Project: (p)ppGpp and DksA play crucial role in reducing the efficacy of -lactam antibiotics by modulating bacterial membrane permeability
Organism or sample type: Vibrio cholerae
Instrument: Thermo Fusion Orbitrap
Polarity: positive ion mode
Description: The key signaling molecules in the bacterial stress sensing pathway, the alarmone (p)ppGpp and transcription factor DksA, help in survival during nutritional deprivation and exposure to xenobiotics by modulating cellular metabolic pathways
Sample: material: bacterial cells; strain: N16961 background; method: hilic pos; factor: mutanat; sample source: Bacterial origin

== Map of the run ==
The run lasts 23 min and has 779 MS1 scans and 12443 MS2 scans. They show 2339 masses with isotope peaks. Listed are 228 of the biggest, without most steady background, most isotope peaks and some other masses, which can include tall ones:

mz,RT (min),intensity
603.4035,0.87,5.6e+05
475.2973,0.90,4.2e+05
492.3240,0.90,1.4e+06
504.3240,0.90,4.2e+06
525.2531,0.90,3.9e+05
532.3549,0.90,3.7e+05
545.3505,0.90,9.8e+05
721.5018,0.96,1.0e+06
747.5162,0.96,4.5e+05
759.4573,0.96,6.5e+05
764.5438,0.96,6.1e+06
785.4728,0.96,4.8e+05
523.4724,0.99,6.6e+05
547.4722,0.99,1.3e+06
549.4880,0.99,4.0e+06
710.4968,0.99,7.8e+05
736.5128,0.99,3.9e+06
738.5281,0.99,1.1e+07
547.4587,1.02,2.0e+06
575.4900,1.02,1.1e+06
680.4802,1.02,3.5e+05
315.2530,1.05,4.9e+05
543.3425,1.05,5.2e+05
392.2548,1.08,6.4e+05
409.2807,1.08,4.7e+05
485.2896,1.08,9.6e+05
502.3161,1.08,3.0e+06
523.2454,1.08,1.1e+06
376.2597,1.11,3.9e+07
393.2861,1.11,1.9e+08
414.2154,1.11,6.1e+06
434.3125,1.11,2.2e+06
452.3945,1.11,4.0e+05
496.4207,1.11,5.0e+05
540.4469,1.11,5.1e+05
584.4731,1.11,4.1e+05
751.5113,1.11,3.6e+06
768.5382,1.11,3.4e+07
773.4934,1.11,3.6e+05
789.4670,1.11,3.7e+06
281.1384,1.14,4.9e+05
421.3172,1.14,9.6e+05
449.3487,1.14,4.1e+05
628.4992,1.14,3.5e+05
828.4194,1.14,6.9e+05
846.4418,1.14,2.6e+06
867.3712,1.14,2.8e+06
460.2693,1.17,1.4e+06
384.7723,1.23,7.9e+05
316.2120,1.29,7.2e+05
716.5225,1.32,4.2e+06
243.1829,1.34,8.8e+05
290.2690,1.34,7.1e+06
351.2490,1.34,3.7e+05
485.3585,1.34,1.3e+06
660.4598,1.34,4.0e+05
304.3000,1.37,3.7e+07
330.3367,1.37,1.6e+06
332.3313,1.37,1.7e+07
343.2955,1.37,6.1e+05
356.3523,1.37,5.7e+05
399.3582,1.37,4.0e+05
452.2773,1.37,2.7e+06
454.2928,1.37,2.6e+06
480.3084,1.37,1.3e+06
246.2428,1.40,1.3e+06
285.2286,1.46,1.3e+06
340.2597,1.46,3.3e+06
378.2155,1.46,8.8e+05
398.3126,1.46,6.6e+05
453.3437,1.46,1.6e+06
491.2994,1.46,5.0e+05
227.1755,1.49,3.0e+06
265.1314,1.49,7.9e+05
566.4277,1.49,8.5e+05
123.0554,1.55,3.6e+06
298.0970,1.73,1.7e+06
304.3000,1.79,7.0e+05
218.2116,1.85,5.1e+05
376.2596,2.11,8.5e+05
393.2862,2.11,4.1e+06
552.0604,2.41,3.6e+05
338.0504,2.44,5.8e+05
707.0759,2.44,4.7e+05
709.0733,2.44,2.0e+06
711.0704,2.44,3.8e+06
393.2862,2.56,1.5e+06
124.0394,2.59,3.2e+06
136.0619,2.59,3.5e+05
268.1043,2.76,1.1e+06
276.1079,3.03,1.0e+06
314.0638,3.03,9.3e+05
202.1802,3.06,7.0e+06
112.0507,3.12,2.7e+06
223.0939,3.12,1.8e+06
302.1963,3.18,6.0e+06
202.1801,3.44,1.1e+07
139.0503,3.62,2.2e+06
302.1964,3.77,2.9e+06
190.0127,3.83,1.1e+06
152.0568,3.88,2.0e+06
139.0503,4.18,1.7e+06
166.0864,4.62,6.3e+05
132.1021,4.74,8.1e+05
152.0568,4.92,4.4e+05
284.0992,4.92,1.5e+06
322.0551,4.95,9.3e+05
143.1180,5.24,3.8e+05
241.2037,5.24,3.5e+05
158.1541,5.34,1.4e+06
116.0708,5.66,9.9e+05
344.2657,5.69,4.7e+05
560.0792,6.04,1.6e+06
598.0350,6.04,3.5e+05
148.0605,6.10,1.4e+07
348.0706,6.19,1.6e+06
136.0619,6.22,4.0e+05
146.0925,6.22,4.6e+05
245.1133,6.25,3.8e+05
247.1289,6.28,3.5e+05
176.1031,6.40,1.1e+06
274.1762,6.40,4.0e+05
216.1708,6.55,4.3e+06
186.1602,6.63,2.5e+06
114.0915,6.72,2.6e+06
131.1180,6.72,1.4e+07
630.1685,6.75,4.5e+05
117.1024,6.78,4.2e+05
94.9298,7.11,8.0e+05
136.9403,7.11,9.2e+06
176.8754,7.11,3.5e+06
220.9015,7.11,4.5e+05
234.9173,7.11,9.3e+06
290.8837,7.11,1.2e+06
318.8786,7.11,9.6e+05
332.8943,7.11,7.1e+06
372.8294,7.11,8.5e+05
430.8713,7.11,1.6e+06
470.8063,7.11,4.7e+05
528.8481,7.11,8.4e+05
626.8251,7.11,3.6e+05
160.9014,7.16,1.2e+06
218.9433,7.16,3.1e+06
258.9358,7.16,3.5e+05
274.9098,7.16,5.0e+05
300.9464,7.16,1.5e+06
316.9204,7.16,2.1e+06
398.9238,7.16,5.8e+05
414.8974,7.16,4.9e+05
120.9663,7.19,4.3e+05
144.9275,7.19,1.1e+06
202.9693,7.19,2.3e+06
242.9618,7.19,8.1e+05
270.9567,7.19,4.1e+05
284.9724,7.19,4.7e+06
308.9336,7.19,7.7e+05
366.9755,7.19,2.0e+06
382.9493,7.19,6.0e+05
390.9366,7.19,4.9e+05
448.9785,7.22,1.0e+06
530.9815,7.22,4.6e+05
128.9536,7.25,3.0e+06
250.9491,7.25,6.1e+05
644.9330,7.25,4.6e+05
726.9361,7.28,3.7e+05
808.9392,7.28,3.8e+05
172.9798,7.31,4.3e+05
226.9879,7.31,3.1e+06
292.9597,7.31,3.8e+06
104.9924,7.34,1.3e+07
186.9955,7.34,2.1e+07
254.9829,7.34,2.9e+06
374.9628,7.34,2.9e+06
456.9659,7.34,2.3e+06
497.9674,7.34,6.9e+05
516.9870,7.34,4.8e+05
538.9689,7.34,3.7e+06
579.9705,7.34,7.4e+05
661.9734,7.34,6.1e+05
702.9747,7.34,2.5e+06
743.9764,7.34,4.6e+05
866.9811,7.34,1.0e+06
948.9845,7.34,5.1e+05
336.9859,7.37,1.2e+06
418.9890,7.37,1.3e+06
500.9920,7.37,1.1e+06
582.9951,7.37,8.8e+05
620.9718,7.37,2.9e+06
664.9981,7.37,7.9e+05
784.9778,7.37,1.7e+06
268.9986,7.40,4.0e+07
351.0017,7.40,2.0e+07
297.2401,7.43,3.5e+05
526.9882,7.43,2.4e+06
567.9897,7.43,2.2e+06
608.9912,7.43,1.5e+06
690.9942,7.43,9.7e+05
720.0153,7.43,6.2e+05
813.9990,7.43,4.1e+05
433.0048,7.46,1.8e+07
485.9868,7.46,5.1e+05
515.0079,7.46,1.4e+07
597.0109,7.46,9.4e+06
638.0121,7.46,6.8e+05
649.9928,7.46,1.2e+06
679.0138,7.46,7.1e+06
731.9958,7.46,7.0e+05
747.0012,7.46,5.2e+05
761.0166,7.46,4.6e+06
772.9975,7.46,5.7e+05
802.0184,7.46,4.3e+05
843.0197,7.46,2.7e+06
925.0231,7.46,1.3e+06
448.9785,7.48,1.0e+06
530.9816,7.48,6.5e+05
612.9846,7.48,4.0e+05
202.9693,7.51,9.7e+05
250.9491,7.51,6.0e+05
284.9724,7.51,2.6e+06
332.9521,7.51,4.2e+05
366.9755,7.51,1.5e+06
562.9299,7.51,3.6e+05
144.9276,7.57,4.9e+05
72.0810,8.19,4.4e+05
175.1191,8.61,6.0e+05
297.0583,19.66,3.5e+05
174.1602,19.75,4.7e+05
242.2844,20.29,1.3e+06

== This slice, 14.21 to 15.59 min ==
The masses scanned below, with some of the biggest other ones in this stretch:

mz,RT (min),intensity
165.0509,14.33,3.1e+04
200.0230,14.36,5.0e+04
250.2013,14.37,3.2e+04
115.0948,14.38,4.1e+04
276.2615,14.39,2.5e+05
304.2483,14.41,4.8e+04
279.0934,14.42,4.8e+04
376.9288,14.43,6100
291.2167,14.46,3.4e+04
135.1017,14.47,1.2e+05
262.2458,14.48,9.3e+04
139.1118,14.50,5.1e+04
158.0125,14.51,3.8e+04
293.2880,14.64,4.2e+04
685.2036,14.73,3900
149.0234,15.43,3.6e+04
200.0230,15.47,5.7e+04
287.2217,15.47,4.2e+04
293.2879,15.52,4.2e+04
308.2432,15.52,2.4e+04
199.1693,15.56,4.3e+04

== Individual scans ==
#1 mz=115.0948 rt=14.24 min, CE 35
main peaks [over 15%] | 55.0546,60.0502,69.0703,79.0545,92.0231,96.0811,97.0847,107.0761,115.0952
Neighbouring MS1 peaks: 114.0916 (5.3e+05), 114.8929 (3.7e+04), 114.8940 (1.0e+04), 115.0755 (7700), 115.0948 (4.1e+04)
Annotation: [M+H]+ of C6H11NO; best candidate, uncertain: Caprolactam, OC1=NCCCCC1. The selected precursor is its M+1 isotope peak. The spectrum may be mixed.

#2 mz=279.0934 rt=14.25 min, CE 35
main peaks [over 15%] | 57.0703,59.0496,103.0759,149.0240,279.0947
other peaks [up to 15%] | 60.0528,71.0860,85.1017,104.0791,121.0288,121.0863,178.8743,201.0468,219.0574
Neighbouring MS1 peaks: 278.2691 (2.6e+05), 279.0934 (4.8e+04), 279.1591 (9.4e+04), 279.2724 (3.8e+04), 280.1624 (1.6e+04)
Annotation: Tentative composition C18H16OP+. Much of the strong signal is not assigned to this ion. The spectrum may be mixed.

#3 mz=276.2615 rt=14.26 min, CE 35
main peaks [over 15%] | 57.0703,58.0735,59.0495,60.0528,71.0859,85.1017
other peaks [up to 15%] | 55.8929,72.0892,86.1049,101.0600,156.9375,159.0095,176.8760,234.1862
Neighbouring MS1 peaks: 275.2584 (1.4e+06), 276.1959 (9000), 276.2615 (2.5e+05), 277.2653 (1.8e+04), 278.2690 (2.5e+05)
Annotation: C16H35O3+; most likely C16H34O3 as [M+H]+. No structure assigned. The selected precursor is its M+1 isotope peak.

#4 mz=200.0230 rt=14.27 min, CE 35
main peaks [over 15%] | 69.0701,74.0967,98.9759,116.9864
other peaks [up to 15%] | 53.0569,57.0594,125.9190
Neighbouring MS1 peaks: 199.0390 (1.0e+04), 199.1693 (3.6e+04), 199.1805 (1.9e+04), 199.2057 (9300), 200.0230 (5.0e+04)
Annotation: Likely inorganic or metal-containing ion.

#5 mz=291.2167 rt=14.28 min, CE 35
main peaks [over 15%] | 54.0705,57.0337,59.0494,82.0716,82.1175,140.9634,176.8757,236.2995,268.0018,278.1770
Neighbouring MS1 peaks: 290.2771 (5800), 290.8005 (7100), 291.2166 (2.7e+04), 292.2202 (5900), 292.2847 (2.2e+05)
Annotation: Tentative composition C15H31O5+. Much of the strong signal is not assigned to this ion.

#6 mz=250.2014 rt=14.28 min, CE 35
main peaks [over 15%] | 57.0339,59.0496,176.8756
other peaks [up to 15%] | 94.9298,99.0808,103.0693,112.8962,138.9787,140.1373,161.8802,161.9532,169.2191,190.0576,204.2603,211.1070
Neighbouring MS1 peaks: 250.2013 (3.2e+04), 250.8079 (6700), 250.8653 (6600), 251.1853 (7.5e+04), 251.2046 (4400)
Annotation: Tentative composition C12H28NO4+. This ion alone may not settle the call.
Peaks: 57.0339: C3H5O+; 59.0496: C3H7O+ (C9H21NO3 lost); 99.0808: C6H11O+

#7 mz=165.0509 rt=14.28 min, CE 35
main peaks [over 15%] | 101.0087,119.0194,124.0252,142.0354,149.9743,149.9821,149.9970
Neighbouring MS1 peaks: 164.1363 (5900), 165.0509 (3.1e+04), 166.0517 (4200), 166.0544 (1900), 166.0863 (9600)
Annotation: Likely magnesium adduct ion: MgC6H9N2O2+.

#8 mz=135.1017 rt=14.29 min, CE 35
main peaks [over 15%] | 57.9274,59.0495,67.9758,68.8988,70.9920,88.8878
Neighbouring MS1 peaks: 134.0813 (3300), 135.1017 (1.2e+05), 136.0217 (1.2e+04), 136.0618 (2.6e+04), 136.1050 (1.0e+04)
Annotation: C6H15O3+; most likely C6H14O3 as [M+H]+. No structure assigned. Much of the strong signal is not assigned to this ion.

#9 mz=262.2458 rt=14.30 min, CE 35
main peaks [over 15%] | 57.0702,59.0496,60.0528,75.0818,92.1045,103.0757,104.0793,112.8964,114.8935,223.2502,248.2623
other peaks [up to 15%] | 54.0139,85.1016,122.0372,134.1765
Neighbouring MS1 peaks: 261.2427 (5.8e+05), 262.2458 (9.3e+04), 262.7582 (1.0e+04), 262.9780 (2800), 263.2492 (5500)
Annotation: Composition C15H33O3+; not identified further. The selected precursor is its M+1 isotope peak.

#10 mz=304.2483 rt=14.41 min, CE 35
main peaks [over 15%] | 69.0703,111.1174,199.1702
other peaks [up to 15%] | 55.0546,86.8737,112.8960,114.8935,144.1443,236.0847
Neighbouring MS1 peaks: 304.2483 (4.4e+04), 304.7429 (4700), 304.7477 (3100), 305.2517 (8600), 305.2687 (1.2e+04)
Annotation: [M+NH4]+ of C16H30O4: 2,2,4-Trimethyl-1,3-pentadienol diisobutyrate, CC(C)C(=O)OCC(C)(C)C(OC(=O)C(C)C)C(C)C. Likely class: Carboxylic acids and derivatives.
Peaks: 55.0546: C4H7+; 69.0703: C5H9+; 111.1174: C8H15+ (C8H19NO4 lost); 199.1702: C12H23O2+ (C4H11NO2 lost)
Possible structures for C16H30O4 [M+NH4]+ (probability): 0.91 2,2,4-Trimethyl-1,3-pentadienol diisobutyrate, CC(C)C(=O)OCC(C)(C)C(OC(=O)C(C)C)C(C)C; 0.09 something else

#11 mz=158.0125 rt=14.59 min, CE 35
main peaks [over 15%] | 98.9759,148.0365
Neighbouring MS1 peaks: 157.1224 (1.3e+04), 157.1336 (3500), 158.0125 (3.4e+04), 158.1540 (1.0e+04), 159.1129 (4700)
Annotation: Likely inorganic or metal-containing ion. A better scan would help confirm this.

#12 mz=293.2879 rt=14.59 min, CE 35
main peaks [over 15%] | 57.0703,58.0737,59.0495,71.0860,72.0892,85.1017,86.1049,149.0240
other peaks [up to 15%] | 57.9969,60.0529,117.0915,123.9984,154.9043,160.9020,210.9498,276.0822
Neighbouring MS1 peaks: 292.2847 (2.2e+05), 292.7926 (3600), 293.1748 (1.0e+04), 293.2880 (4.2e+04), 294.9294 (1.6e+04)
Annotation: C16H38NO3+; most likely C16H34O3 as [M+NH4]+. No structure assigned. The selected precursor is its M+1 isotope peak.

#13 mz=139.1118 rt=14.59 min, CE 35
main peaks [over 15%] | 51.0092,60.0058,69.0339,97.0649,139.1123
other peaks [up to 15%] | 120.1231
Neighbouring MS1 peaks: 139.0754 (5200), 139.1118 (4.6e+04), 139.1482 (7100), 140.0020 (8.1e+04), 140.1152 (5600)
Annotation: [M+H]+ of C9H14O; a weak lead is Isophorone, CC1=CC(=O)CC(C)(C)C1 or something close to it.
Peaks: 69.0339: C4H5O+ (C5H10 lost); 97.0649: C6H9O+ (C3H6 lost); 139.1123: precursor
Possible structures for C9H14O [M+H]+ (probability): 0.49 Isophorone, CC1=CC(=O)CC(C)(C)C1; 0.04 5,5,6-trimethylcyclohex-2-en-1-one, CC1C(=O)C=CCC1(C)C; 0.04 Nona-2,5-dien-4-one, CC=CC(=O)C=CCCC; 0.43 something else

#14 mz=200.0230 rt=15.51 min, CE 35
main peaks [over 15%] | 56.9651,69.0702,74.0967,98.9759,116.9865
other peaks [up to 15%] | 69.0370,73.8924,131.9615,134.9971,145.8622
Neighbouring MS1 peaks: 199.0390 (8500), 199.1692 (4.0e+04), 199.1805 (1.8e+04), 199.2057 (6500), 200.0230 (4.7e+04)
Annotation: Likely inorganic or metal-containing ion.

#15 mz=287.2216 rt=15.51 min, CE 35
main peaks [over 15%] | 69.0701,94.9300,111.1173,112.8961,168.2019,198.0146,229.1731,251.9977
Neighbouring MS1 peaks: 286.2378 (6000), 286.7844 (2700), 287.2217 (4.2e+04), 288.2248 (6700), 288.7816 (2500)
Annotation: Likely 2,2,4-Trimethyl-1,3-pentadienol diisobutyrate, CC(C)C(=O)OCC(C)(C)C(OC(=O)C(C)C)C(C)C (C16H30O4, [M+H]+). Much of the strong signal is not assigned to this ion.

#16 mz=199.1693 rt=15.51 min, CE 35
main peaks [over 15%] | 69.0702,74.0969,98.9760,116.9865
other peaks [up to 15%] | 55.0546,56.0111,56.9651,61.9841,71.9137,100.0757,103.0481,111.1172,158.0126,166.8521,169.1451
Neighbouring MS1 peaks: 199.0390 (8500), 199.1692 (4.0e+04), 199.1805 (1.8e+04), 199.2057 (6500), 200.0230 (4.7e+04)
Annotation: Tentative composition C12H23O2+. May be an in-source fragment. Much of the strong signal is not assigned to this ion.

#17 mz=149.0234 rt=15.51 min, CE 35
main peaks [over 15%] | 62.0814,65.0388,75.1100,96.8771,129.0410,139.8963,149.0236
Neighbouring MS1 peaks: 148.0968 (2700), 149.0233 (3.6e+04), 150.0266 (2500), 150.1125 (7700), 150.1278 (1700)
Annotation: Composition C8H5O3+; not identified further. May be an in-source fragment.

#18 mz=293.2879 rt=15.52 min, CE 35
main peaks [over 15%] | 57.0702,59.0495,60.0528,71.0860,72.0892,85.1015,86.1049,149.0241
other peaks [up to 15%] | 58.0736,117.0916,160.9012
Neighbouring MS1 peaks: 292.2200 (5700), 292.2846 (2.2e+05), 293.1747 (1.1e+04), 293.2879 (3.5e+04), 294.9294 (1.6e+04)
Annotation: C16H38NO3+; most likely C16H34O3 as [M+NH4]+. No structure assigned. The selected precursor is its M+1 isotope peak.

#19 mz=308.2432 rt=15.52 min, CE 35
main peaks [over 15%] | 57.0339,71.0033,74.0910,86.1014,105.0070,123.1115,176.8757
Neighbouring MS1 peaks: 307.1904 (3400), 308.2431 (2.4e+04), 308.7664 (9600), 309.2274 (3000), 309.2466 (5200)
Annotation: Tentative composition C15H34NO5+. This ion alone may not settle the call.

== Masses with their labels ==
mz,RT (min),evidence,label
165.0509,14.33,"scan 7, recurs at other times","probably a magnesium adduct ion (perhaps background, or a peak's tail)"
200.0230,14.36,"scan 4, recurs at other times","probably an inorganic or metal-containing ion (perhaps background, or a peak's tail)"
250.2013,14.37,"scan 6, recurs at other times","tentatively C12H28NO4+ (perhaps background, or a peak's tail)"
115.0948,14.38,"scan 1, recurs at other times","perhaps an isotope peak of C6H12NO+ (perhaps background, or a peak's tail)"
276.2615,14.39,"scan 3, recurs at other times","perhaps an isotope peak of C16H35O3+ (perhaps background, or a peak's tail)"
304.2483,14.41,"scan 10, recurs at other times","2,2,4-Trimethyl-1,3-pentadienol diisobutyrate, C16H30O4 [M+NH4]+, usually a lab contaminant (perhaps background, or a peak's tail)"
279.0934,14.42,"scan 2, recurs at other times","tentatively C18H16OP+ (the spectrum may be mixed) (perhaps background, or a peak's tail)"
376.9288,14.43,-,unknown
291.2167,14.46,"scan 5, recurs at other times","tentatively C15H31O5+ (the spectrum may be mixed) (perhaps background, or a peak's tail)"
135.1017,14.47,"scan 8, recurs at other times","probably C6H14O3 [M+H]+ (the spectrum may be mixed) (perhaps background, or a peak's tail)"
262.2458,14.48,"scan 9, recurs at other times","perhaps an isotope peak of C15H33O3+ (perhaps background, or a peak's tail)"
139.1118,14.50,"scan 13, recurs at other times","tentatively Isophorone or an isomer, C9H14O [M+H]+ (perhaps background, or a peak's tail)"
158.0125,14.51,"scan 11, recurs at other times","probably an inorganic or metal-containing ion (perhaps background, or a peak's tail)"
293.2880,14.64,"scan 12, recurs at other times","perhaps an isotope peak of C16H38NO3+ (perhaps background, or a peak's tail)"
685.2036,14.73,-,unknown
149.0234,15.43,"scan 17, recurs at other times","probably C8H5O3+ (perhaps background, or a peak's tail)"
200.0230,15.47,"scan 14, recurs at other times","probably an inorganic or metal-containing ion (perhaps background, or a peak's tail)"
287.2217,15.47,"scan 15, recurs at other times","likely 2,2,4-Trimethyl-1,3-pentadienol diisobutyrate, C16H30O4 [M+H]+ (the spectrum may be mixed), usually a lab contaminant (perhaps background, or a peak's tail)"
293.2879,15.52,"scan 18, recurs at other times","perhaps an isotope peak of C16H38NO3+ (perhaps background, or a peak's tail)"
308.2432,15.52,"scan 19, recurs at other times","tentatively C15H34NO5+ (perhaps background, or a peak's tail)"
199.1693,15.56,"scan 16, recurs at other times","tentatively C12H23O2+ (the spectrum may be mixed) (perhaps background, or a peak's tail)"